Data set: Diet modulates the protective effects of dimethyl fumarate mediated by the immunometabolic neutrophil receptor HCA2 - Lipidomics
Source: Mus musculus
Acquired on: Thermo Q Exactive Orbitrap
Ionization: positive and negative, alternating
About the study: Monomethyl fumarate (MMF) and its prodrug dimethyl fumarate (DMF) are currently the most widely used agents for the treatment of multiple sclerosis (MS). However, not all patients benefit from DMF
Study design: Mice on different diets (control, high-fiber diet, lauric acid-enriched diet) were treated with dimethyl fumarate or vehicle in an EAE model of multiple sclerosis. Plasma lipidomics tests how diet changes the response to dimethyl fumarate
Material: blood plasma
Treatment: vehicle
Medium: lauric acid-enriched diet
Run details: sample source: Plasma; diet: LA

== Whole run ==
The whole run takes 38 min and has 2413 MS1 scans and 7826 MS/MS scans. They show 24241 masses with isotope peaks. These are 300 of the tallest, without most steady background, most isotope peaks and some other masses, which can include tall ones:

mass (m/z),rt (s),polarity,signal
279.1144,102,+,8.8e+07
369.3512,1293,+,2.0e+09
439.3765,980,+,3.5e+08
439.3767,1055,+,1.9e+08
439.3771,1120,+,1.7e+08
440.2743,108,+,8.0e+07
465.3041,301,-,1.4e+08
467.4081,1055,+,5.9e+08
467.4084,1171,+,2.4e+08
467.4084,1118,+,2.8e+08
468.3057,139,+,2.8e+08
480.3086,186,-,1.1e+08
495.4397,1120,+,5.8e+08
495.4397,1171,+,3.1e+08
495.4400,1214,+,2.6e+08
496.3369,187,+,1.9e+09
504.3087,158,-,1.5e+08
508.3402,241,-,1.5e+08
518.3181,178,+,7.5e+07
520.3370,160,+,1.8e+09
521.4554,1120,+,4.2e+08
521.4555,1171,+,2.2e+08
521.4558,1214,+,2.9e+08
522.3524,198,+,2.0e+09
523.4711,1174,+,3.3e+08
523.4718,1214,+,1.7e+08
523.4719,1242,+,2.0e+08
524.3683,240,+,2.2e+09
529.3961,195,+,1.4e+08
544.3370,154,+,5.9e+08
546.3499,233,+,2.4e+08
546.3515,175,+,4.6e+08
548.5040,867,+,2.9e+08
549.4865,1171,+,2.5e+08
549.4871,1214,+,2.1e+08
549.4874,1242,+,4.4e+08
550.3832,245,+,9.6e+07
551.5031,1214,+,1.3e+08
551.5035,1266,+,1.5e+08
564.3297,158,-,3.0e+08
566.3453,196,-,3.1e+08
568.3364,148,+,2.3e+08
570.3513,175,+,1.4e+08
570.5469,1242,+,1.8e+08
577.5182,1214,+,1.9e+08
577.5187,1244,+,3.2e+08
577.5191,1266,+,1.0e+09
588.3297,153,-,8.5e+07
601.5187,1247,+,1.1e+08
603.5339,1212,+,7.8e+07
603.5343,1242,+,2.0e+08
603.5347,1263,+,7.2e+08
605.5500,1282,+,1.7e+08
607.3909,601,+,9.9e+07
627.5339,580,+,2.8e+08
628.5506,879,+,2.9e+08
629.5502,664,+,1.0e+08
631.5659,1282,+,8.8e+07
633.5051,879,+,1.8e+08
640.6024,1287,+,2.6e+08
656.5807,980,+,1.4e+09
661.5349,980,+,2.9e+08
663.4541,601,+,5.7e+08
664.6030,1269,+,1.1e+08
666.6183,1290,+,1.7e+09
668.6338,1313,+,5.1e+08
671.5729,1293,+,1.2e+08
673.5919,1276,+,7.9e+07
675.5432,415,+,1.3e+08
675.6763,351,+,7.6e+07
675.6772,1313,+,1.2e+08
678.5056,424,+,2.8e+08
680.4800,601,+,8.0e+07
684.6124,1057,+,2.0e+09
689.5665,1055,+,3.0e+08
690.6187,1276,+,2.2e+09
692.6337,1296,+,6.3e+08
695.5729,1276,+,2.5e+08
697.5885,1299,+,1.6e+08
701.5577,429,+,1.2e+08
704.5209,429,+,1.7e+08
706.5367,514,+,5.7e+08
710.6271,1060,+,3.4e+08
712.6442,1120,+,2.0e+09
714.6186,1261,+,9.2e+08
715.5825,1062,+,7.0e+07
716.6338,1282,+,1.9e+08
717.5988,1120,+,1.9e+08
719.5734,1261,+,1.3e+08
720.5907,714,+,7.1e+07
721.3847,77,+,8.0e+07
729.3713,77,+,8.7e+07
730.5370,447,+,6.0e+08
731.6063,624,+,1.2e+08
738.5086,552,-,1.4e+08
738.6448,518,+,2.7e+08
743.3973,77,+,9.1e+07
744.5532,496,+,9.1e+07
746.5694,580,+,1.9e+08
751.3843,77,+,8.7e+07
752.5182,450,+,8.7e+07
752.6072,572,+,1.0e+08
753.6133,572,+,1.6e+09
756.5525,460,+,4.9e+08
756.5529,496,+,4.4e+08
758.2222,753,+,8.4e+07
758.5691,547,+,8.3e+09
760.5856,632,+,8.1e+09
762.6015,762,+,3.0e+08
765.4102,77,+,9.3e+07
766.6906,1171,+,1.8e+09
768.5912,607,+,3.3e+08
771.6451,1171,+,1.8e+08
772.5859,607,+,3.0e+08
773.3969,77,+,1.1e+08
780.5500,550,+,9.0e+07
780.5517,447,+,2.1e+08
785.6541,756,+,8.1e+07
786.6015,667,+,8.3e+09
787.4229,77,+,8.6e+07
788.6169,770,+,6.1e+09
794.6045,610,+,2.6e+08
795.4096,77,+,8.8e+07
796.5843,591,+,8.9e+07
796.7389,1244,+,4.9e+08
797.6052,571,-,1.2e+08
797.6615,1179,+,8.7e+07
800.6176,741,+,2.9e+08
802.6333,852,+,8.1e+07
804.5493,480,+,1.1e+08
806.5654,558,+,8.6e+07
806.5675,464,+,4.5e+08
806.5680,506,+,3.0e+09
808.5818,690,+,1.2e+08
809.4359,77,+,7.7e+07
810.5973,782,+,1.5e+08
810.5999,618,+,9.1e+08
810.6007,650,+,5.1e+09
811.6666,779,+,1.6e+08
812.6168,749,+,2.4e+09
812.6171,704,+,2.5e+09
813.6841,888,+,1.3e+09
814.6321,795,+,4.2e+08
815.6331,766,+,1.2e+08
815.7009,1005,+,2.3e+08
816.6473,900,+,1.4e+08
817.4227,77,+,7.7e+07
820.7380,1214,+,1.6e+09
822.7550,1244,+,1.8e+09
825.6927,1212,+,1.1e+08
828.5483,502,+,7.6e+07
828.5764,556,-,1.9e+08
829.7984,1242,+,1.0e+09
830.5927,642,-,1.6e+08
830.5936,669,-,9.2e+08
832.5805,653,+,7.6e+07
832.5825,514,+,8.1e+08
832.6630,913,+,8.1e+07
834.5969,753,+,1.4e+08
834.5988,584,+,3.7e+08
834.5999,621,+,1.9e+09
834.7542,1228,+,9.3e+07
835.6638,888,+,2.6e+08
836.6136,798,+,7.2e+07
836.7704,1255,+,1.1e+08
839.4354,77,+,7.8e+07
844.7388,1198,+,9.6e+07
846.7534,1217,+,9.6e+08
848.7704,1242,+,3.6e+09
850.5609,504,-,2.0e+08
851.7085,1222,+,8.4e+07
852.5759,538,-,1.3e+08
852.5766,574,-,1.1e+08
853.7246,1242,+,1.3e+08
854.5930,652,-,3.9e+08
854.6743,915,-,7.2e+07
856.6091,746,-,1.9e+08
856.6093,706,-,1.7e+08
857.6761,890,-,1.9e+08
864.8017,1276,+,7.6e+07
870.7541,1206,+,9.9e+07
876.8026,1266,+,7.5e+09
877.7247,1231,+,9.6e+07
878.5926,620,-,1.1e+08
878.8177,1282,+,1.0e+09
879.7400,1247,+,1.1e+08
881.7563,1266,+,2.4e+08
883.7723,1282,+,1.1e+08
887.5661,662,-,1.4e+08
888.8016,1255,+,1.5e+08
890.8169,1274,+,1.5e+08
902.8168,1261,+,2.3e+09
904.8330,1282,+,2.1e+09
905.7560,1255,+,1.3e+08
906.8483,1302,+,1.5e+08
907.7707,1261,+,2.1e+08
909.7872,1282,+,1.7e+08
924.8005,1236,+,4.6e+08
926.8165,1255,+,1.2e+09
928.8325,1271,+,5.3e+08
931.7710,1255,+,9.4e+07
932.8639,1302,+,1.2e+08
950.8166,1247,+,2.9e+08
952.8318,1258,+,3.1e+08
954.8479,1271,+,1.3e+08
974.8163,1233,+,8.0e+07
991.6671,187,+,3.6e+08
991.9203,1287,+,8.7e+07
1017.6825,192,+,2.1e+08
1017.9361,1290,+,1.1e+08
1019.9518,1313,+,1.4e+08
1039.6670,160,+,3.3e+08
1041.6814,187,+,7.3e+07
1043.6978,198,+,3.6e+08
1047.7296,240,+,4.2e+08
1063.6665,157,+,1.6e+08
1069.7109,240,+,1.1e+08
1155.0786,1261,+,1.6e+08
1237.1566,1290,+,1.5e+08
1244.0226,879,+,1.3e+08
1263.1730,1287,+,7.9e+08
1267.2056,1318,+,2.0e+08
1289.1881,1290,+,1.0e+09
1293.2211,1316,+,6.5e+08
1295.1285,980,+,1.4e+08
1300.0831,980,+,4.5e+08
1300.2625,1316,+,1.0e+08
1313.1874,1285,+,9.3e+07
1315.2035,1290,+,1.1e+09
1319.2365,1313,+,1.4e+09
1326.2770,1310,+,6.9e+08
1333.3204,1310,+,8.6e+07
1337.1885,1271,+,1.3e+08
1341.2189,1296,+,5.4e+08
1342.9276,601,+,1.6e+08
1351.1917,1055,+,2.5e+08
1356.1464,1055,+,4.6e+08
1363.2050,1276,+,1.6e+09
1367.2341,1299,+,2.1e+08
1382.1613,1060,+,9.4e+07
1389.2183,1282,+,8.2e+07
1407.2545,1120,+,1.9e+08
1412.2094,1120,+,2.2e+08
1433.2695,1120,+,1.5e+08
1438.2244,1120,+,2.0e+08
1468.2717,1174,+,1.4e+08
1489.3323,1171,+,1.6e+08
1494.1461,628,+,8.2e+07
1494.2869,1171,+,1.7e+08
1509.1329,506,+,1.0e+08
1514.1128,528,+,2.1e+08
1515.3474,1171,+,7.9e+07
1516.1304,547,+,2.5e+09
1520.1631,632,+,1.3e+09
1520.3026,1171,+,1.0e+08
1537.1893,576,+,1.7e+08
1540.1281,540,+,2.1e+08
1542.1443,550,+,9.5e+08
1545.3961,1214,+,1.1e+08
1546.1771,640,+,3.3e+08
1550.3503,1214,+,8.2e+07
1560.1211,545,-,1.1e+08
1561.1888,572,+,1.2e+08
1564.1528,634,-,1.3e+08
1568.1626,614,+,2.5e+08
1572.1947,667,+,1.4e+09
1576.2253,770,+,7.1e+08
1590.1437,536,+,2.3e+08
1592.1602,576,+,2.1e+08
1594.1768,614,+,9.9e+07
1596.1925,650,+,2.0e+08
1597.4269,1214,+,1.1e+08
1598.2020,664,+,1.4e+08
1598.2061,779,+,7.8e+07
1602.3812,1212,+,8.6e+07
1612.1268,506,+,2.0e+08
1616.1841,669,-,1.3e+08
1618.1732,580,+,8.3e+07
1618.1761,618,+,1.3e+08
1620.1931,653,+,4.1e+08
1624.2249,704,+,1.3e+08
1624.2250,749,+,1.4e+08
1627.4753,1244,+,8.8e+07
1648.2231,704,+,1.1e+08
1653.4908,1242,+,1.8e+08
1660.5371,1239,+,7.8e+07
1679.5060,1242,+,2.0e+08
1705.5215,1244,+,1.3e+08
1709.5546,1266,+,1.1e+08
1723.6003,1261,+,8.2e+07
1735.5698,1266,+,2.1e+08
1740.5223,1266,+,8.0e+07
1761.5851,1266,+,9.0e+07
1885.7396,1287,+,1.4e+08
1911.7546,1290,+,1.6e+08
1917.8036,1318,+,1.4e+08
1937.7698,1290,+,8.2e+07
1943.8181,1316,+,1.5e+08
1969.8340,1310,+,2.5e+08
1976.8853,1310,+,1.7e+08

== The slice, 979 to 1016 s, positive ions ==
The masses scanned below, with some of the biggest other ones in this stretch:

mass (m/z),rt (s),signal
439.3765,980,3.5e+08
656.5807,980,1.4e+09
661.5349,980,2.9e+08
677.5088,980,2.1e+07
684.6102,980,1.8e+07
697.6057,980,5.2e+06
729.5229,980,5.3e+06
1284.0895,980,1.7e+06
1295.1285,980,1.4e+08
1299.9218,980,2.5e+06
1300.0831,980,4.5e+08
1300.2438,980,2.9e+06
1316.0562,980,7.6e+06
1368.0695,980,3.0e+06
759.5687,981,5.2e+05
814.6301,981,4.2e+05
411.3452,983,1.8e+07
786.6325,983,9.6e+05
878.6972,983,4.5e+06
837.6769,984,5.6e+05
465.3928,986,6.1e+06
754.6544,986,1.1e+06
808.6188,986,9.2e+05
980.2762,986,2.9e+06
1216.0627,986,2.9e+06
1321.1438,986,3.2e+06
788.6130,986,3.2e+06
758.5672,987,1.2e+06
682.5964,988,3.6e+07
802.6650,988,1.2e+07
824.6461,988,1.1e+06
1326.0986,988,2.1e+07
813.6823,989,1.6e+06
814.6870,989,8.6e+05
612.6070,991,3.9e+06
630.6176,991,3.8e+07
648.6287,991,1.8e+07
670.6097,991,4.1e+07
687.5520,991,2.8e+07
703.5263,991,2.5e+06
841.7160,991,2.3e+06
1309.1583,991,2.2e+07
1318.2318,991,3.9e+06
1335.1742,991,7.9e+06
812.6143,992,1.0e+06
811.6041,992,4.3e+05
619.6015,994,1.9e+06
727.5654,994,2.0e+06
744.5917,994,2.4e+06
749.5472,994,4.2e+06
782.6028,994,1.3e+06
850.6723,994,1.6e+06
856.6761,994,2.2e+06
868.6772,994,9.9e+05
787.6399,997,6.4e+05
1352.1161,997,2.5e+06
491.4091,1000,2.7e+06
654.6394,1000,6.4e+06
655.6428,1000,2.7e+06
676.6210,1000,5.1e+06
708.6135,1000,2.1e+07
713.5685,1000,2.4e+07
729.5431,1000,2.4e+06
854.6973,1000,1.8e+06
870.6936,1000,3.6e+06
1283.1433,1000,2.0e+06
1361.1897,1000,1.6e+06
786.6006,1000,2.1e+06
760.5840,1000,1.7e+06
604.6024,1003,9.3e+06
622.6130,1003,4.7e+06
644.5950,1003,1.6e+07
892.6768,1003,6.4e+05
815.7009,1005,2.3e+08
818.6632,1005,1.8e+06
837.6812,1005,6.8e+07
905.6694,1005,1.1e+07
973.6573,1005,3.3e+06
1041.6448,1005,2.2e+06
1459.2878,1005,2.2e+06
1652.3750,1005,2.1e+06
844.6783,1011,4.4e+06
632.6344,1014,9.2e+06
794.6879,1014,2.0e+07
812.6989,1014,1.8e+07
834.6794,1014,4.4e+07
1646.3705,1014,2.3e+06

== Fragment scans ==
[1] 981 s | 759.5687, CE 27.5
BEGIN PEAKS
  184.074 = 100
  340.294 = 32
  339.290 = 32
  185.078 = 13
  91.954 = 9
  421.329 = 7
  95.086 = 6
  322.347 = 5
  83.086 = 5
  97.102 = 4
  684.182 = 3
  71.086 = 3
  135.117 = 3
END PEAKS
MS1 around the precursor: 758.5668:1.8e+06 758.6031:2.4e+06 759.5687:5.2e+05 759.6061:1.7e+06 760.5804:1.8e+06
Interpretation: Tentatively the lipid PC 34:2 (C42H80NO8P, [M+H]+). The selected precursor is its M+1 isotope peak. The spectrum may be mixed.

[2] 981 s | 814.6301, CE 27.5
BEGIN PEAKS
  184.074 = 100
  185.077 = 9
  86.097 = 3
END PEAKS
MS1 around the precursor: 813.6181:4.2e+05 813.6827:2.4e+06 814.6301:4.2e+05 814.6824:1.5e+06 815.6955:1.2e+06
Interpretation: Ion C46H89NO8P+, likely [M+H]+ of C46H88NO8P; structure open. Likely class: Glycerophospholipids.

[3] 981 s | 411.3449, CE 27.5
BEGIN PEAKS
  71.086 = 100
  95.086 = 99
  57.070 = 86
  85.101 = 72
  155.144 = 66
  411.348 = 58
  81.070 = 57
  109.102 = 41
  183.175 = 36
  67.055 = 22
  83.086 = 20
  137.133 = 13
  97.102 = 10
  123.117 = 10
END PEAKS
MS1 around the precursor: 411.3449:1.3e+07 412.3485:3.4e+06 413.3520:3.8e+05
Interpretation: Best ion formula, uncertain: C25H47O4+.

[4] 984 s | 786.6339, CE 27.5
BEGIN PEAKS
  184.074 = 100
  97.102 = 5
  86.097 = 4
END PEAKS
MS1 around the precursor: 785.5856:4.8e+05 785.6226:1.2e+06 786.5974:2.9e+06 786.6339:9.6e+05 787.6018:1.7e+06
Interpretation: Ion C45H89NO7P+, likely [M+H]+ of C45H88NO7P; structure open. Likely class: Glycerophospholipids. The spectrum may be mixed.

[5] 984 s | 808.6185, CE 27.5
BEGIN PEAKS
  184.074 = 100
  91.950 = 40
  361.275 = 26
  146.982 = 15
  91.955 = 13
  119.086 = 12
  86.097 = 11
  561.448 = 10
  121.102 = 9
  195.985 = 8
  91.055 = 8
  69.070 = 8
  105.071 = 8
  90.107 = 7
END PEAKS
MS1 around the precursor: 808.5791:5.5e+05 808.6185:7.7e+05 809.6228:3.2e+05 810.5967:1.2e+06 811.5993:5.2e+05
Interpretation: Best ion formula, uncertain: C45H88NNaO7P+. This ion alone may not settle the call.

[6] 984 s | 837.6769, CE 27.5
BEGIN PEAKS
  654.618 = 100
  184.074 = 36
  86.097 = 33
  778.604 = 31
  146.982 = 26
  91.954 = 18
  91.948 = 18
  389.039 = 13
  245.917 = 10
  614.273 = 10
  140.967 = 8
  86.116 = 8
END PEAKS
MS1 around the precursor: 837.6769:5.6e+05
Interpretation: Neutral losses: C3H9N to 778.604. Probably SM 42:1;O2, C47H95N2O6P, as [M+Na]+. A better scan would help confirm this.

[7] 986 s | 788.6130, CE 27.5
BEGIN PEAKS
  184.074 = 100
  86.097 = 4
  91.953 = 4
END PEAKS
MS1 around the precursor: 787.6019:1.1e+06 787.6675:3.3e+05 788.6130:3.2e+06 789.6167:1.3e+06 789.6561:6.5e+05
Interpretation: Ion C44H87NO8P+, likely [M+H]+ of C44H86NO8P; structure open. Likely class: Glycerophospholipids.

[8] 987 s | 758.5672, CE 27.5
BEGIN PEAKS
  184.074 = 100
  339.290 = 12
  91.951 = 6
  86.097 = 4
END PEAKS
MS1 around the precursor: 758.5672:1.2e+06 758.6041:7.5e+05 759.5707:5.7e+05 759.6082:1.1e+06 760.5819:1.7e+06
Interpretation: [M+H]+ of PC 34:2, C42H80NO8P (rule-based lipid annotation).

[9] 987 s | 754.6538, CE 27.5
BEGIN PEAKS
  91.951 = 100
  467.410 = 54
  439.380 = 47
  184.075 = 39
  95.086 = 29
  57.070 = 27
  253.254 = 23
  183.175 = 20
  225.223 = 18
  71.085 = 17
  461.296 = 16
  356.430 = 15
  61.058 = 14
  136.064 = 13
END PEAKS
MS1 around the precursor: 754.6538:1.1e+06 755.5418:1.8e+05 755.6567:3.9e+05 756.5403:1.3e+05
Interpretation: Small ions: 95.086 C7H11+, 71.085 C5H11+, 57.070 C4H9+.

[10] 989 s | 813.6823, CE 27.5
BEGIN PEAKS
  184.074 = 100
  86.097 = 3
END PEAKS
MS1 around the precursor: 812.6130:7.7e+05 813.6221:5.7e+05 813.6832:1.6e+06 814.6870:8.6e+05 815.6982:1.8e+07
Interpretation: Lipid: SM 42:2;O2 (C47H93N2O6P, [M+H]+). Only the total of carbons and double bonds is known.

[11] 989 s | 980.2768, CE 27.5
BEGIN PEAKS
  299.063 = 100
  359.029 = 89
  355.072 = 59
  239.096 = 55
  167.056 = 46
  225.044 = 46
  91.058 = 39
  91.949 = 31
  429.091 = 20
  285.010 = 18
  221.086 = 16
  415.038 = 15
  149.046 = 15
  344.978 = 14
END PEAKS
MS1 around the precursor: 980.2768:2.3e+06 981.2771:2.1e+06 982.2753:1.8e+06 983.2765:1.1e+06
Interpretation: Reads as siloxane background ion.

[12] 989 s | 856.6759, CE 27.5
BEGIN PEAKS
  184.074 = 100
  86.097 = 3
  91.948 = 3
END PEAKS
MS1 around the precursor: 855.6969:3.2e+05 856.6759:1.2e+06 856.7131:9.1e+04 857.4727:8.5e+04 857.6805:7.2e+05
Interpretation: Best ion formula, uncertain: C49H95NO8P+.

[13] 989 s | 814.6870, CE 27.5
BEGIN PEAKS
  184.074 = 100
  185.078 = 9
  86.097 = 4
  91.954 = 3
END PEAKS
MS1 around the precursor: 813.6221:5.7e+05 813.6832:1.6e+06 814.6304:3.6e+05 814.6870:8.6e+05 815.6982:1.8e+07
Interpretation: Probably SM 42:2;O2, C47H93N2O6P, as [M+H]+. The selected precursor is its M+1 isotope peak.

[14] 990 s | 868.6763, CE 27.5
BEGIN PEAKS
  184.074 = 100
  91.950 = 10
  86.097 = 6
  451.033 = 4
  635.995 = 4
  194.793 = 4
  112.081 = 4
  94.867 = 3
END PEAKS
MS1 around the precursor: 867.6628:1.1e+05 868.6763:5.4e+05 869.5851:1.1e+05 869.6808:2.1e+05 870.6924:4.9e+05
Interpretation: Level 3: PC 42:3 | C50H94NO8P | [M+H]+.

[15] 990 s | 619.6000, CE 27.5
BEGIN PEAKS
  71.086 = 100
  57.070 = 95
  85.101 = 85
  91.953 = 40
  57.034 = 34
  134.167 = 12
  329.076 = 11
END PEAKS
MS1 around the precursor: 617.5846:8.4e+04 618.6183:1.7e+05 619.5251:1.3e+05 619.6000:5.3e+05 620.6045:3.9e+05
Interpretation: Small ions: 85.101 C6H13+, 71.086 C5H11+, 57.070 C4H9+, 57.034 C3H5O+. Candidate ion formulas, none certain: C41H79O3+ 0.54. The first would be C41H78O3 as [M+H]+.

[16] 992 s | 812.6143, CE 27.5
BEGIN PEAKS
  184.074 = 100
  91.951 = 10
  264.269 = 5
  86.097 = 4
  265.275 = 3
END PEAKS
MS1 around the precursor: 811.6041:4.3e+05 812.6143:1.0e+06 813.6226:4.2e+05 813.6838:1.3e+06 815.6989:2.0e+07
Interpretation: PC 38:3, C46H86NO8P, [M+H]+; phosphatidylcholine by its class-specific fragments.

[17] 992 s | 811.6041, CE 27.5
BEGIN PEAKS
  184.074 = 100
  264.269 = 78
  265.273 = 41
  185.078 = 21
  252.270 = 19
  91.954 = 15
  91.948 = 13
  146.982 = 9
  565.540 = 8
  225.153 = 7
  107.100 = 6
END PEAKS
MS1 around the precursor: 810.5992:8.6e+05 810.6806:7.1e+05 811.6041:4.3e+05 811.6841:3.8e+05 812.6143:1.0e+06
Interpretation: Probably PC 38:4, C46H84NO8P, as [M+H]+. The selected precursor is its M+1 isotope peak. The spectrum may be mixed.

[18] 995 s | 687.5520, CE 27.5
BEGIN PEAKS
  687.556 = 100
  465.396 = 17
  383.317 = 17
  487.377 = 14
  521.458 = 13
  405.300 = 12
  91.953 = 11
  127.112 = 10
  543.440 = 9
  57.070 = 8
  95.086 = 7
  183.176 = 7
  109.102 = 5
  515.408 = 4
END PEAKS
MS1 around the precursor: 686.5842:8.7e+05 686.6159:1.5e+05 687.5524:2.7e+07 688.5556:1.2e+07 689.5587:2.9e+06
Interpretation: Best ion formula, uncertain: C41H76NaO6+.

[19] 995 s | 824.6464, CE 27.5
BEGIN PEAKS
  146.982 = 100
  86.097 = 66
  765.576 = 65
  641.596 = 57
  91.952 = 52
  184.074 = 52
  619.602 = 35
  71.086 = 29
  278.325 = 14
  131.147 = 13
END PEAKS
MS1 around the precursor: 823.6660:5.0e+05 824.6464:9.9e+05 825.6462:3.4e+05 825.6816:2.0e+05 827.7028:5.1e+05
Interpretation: Neutral losses: C3H9N to 765.576. Probably PC O-38:1, C46H92NO7P, as [M+Na]+. This ion alone may not settle the call.

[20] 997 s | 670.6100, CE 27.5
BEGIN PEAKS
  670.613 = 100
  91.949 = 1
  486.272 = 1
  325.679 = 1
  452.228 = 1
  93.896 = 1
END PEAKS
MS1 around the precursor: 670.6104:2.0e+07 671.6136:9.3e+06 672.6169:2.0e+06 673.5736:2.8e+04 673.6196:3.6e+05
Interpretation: Ion formula C42H81NNaO3+; adduct and structure open. This ion alone may not settle the call.

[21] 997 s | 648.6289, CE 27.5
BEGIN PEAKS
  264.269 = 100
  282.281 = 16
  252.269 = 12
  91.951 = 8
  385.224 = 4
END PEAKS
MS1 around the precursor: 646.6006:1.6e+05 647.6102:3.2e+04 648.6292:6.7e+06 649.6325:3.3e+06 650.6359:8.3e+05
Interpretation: Elutes with scan 20, and the two masses fit one molecule, C42H81NO3, as [M+Na]+ there and [M+H]+ here. Cer 18:1;O2/24:1, C42H81NO3, [M+H]+; ceramide by its class-specific fragments.

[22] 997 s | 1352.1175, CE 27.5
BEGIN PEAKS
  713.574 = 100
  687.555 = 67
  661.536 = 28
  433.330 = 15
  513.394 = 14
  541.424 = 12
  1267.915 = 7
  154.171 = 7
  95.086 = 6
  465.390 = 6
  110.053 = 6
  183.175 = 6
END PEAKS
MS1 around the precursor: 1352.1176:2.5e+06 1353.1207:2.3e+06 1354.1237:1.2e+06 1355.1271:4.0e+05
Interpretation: Ion formula C82H152NaO12+; adduct and structure open. This ion alone may not settle the call. Some main peaks are unassigned, so the spectrum may be mixed.

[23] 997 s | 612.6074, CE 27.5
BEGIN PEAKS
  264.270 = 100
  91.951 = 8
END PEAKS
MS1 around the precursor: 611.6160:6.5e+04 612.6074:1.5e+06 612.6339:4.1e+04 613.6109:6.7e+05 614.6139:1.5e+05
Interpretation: Best ion formula, uncertain: C42H78NO+. This ion alone may not settle the call.

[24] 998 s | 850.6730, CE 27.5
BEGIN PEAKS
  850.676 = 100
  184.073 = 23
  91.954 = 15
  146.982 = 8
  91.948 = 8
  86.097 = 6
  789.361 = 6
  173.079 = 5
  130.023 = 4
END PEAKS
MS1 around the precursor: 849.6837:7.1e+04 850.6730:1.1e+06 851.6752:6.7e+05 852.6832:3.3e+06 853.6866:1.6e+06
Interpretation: Best ion formula, uncertain: C50H93NO7P+. A better scan would help confirm this.

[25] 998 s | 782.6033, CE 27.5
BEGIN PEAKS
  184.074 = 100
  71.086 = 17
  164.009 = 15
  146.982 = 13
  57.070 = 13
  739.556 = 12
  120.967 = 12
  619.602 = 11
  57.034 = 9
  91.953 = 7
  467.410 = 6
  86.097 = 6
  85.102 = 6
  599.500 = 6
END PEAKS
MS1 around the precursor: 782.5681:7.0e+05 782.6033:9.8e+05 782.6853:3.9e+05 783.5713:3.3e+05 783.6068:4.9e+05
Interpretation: Best ion formula, uncertain: C43H86NNaO7P+. Likely class: Glycerophospholipids. A better scan would help confirm this. The spectrum may be mixed.

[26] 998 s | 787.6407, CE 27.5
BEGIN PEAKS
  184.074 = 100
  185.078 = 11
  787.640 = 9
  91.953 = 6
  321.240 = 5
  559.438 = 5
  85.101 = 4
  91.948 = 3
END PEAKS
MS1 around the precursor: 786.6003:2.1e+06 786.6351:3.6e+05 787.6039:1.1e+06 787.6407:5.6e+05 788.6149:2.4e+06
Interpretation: Best ion formula, uncertain: C45H89NO7P+. The spectrum may be mixed.

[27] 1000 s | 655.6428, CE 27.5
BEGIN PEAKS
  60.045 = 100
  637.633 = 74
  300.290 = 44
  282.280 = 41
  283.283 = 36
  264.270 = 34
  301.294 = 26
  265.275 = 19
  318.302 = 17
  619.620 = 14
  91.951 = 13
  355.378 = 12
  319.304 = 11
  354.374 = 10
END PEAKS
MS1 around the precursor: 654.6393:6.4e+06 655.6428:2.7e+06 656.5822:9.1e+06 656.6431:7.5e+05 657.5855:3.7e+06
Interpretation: Neutral losses: H2O to 637.633, 2 H2O to 619.620. Tentatively the lipid Cer 41:0;O3 (C41H83NO4, [M+H]+). The selected precursor is its M+1 isotope peak.

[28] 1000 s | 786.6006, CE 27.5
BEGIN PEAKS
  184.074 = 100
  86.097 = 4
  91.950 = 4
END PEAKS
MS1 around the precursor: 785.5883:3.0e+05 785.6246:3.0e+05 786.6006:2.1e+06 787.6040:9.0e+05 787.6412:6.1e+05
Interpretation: Level 3: PC 36:2 | C44H84NO8P | [M+H]+.

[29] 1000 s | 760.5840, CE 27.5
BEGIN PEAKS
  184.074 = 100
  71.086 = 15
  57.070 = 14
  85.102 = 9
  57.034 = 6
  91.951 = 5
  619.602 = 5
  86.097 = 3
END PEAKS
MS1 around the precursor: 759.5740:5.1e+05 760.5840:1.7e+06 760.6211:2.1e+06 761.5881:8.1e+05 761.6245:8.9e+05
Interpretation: Ion C42H83NO8P+, likely [M+H]+ of C42H82NO8P; structure open. Likely class: Glycerophospholipids. The spectrum may be mixed.

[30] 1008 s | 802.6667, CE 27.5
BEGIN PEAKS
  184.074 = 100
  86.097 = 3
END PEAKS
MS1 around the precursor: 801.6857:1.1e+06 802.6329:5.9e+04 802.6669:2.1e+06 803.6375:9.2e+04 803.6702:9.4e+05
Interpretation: This mass peaks at the same time as that of scan 19, and the two masses fit one molecule, C46H92NO7P, as [M+Na]+ there and [M+H]+ here. [M+H]+ of PC O-38:1, C46H92NO7P (rule-based lipid annotation). Only the total of carbons and double bonds is known.

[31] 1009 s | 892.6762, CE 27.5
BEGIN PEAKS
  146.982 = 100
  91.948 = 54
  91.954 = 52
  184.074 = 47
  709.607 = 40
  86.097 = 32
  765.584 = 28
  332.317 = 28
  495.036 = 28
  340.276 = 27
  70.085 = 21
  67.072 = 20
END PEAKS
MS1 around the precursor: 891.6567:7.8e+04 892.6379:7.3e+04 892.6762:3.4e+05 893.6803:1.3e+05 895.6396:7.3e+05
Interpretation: Lipid PC 42:2 (C50H96NO8P, [M+Na]+); chains and positions are not fixed. This ion alone may not settle the call.

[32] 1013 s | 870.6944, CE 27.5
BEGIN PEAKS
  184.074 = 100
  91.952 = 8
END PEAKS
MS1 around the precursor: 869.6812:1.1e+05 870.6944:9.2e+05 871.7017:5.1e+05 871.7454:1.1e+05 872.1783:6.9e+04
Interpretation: Comes out with scan 31, and together they fit one molecule, C50H96NO8P, as [M+Na]+ there and [M+H]+ here. PC 42:2, C50H96NO8P, [M+H]+; phosphatidylcholine by its class-specific fragments.

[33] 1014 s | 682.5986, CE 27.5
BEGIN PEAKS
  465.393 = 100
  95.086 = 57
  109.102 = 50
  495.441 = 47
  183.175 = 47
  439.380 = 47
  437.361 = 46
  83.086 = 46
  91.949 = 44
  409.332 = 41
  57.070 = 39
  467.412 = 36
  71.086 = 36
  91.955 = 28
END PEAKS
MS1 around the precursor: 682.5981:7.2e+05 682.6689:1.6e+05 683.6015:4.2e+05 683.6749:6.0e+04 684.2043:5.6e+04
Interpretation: This mass peaks at the same time as that of scan 18, and together they fit one molecule, C41H76O6, as [M+Na]+ there and [M+NH4]+ here. So this ion is probably C41H80NO6+.

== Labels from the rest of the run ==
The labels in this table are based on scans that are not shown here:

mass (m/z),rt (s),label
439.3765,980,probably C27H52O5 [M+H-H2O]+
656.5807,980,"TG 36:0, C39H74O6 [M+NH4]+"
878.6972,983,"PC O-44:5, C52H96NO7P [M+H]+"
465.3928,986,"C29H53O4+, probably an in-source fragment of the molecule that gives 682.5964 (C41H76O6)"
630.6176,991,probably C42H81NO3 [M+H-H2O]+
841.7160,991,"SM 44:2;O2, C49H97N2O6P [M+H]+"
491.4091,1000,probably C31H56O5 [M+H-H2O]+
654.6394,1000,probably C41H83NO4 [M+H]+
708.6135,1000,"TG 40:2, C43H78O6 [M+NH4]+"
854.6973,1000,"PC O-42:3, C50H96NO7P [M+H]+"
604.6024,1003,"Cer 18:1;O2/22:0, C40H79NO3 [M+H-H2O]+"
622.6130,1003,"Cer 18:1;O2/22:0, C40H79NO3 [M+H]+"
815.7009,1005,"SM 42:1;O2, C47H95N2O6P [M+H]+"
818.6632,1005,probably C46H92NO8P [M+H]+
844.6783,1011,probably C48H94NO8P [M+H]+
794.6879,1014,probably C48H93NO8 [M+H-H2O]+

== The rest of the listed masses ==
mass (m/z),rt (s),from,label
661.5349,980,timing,probably [M+Na]+ of the molecule that gives 656.5807 (TG 36:0)
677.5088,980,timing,probably [M+K]+ of the molecule that gives 656.5807 (TG 36:0)
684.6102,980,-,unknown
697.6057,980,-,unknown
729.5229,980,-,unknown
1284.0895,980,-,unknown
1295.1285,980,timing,probably [2M+NH4]+ of the molecule that gives 656.5807 (TG 36:0)
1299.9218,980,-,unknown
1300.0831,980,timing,probably [2M+Na]+ of the molecule that gives 656.5807 (TG 36:0)
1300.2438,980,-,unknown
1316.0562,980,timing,probably [2M+K]+ of the molecule that gives 656.5807 (TG 36:0)
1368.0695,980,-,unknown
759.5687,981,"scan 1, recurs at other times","perhaps an isotope peak of C42H81NO8P+ (perhaps background, or a peak's tail)"
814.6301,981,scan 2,probably C46H88NO8P [M+H]+
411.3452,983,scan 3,tentatively C25H47O4+
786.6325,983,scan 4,probably C45H88NO7P [M+H]+ (the spectrum may be mixed)
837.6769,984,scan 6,"likely SM 42:1;O2, C47H95N2O6P [M+Na]+"
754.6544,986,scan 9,unknown
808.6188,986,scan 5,tentatively C45H88NNaO7P+
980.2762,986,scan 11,probably a siloxane background ion
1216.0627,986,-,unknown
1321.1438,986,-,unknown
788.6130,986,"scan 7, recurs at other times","probably C44H86NO8P [M+H]+ (perhaps background, or a peak's tail)"
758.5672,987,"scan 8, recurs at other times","PC 34:2, C42H80NO8P [M+H]+ (perhaps background, or a peak's tail)"
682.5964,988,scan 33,"C41H80NO6+, which with 687.5520, 703.5263 and 465.3928 fits [M+NH4]+ of C41H76O6"
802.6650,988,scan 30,"PC O-38:1, C46H92NO7P [M+H]+"
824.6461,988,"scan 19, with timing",probably [M+Na]+ of the molecule that gives 802.6650 (PC O-38:1)
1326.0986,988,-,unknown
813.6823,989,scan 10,"SM 42:2;O2, C47H93N2O6P [M+H]+"
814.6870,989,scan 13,perhaps an isotope peak of C47H94N2O6P+
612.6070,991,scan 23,tentatively C42H78NO+
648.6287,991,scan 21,"Cer 18:1;O2/24:1, C42H81NO3 [M+H]+"
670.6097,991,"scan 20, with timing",probably [M+Na]+ of the molecule that gives 648.6287 (Cer 18:1;O2/24:1)
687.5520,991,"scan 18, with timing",probably [M+Na]+ of the molecule that gives 682.5964 (C41H76O6)
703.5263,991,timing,probably [M+K]+ of the molecule that gives 682.5964 (C41H76O6)
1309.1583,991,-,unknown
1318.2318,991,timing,probably [2M+Na]+ of the molecule that gives 648.6287 (Cer 18:1;O2/24:1)
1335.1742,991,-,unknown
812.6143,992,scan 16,"PC 38:3, C46H86NO8P [M+H]+"
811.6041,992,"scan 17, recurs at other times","perhaps an isotope peak of C46H85NO8P+ (perhaps background, or a peak's tail)"
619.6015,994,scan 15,unknown
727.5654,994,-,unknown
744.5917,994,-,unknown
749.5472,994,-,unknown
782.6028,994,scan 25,tentatively C43H86NNaO7P+ (the spectrum may be mixed)
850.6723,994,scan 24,tentatively C50H93NO7P+
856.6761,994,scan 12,tentatively C49H95NO8P+
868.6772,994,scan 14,"PC 42:3, C50H94NO8P [M+H]+"
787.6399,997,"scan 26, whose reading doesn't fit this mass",unknown
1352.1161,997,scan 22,probably C82H152NaO12+ (the spectrum may be mixed)
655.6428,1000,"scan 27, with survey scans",probably an isotope peak of 654.6394
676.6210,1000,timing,probably [M+Na]+ of the molecule that gives 654.6394 (C41H83NO4)
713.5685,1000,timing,probably [M+Na]+ of the molecule that gives 708.6135 (TG 40:2)
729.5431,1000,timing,probably [M+K]+ of the molecule that gives 708.6135 (TG 40:2)
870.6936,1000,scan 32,"PC 42:2, C50H96NO8P [M+H]+"
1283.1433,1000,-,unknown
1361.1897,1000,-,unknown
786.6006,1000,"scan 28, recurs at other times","PC 36:2, C44H84NO8P [M+H]+ (perhaps background, or a peak's tail)"
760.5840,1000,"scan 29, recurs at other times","probably C42H82NO8P [M+H]+ (the spectrum may be mixed) (perhaps background, or a peak's tail)"
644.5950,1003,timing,probably [M+Na]+ of the molecule that gives 622.6130 (Cer 18:1;O2/22:0)
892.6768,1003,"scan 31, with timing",probably [M+Na]+ of the molecule that gives 870.6936 (PC 42:2)
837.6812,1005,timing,probably [M+Na]+ of the molecule that gives 815.7009 (SM 42:1;O2)
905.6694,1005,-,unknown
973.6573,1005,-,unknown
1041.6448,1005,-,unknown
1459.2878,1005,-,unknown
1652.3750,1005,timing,probably [2M+Na]+ of the molecule that gives 815.7009 (SM 42:1;O2)
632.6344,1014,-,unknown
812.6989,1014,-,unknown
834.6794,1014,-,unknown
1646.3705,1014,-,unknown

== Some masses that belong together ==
- At 980 s, 6 masses probably come from one molecule, TG 36:0 (C39H74O6): 656.5807 [M+NH4]+, 661.5349 [M+Na]+, 677.5088 [M+K]+, 1300.0831 [2M+Na]+, 1295.1285 [2M+NH4]+ and 1316.0562 [2M+K]+.
- At 988 s, 2 masses probably come from one molecule, PC O-38:1 (C46H92NO7P): 802.6650 [M+H]+ and 824.6461 [M+Na]+.
- At 988 s, 4 masses probably come from one molecule, C41H76O6: 682.5964 [M+NH4]+, 687.5520 [M+Na]+, 703.5263 [M+K]+ and 465.3928 fragment.
- At 991 s, 3 masses probably come from one molecule, Cer 18:1;O2/24:1 (C42H81NO3): 648.6287 [M+H]+, 670.6097 [M+Na]+ and 1318.2318 [2M+Na]+.
- At 1000 s, 2 masses probably come from one molecule, PC 42:2 (C50H96NO8P): 870.6936 [M+H]+ and 892.6768 [M+Na]+.
- At 1000 s, 3 masses probably come from one molecule, TG 40:2 (C43H78O6): 708.6135 [M+NH4]+, 713.5685 [M+Na]+ and 729.5431 [M+K]+.
- At 1000 s, 2 masses probably come from one molecule, C41H83NO4: 654.6394 [M+H]+ and 676.6210 [M+Na]+.
- At 1003 s, 2 masses probably come from one molecule, Cer 18:1;O2/22:0 (C40H79NO3): 622.6130 [M+H]+ and 644.5950 [M+Na]+.
- At 1005 s, 3 masses probably come from one molecule, SM 42:1;O2 (C47H95N2O6P): 815.7009 [M+H]+, 837.6812 [M+Na]+ and 1652.3750 [2M+Na]+.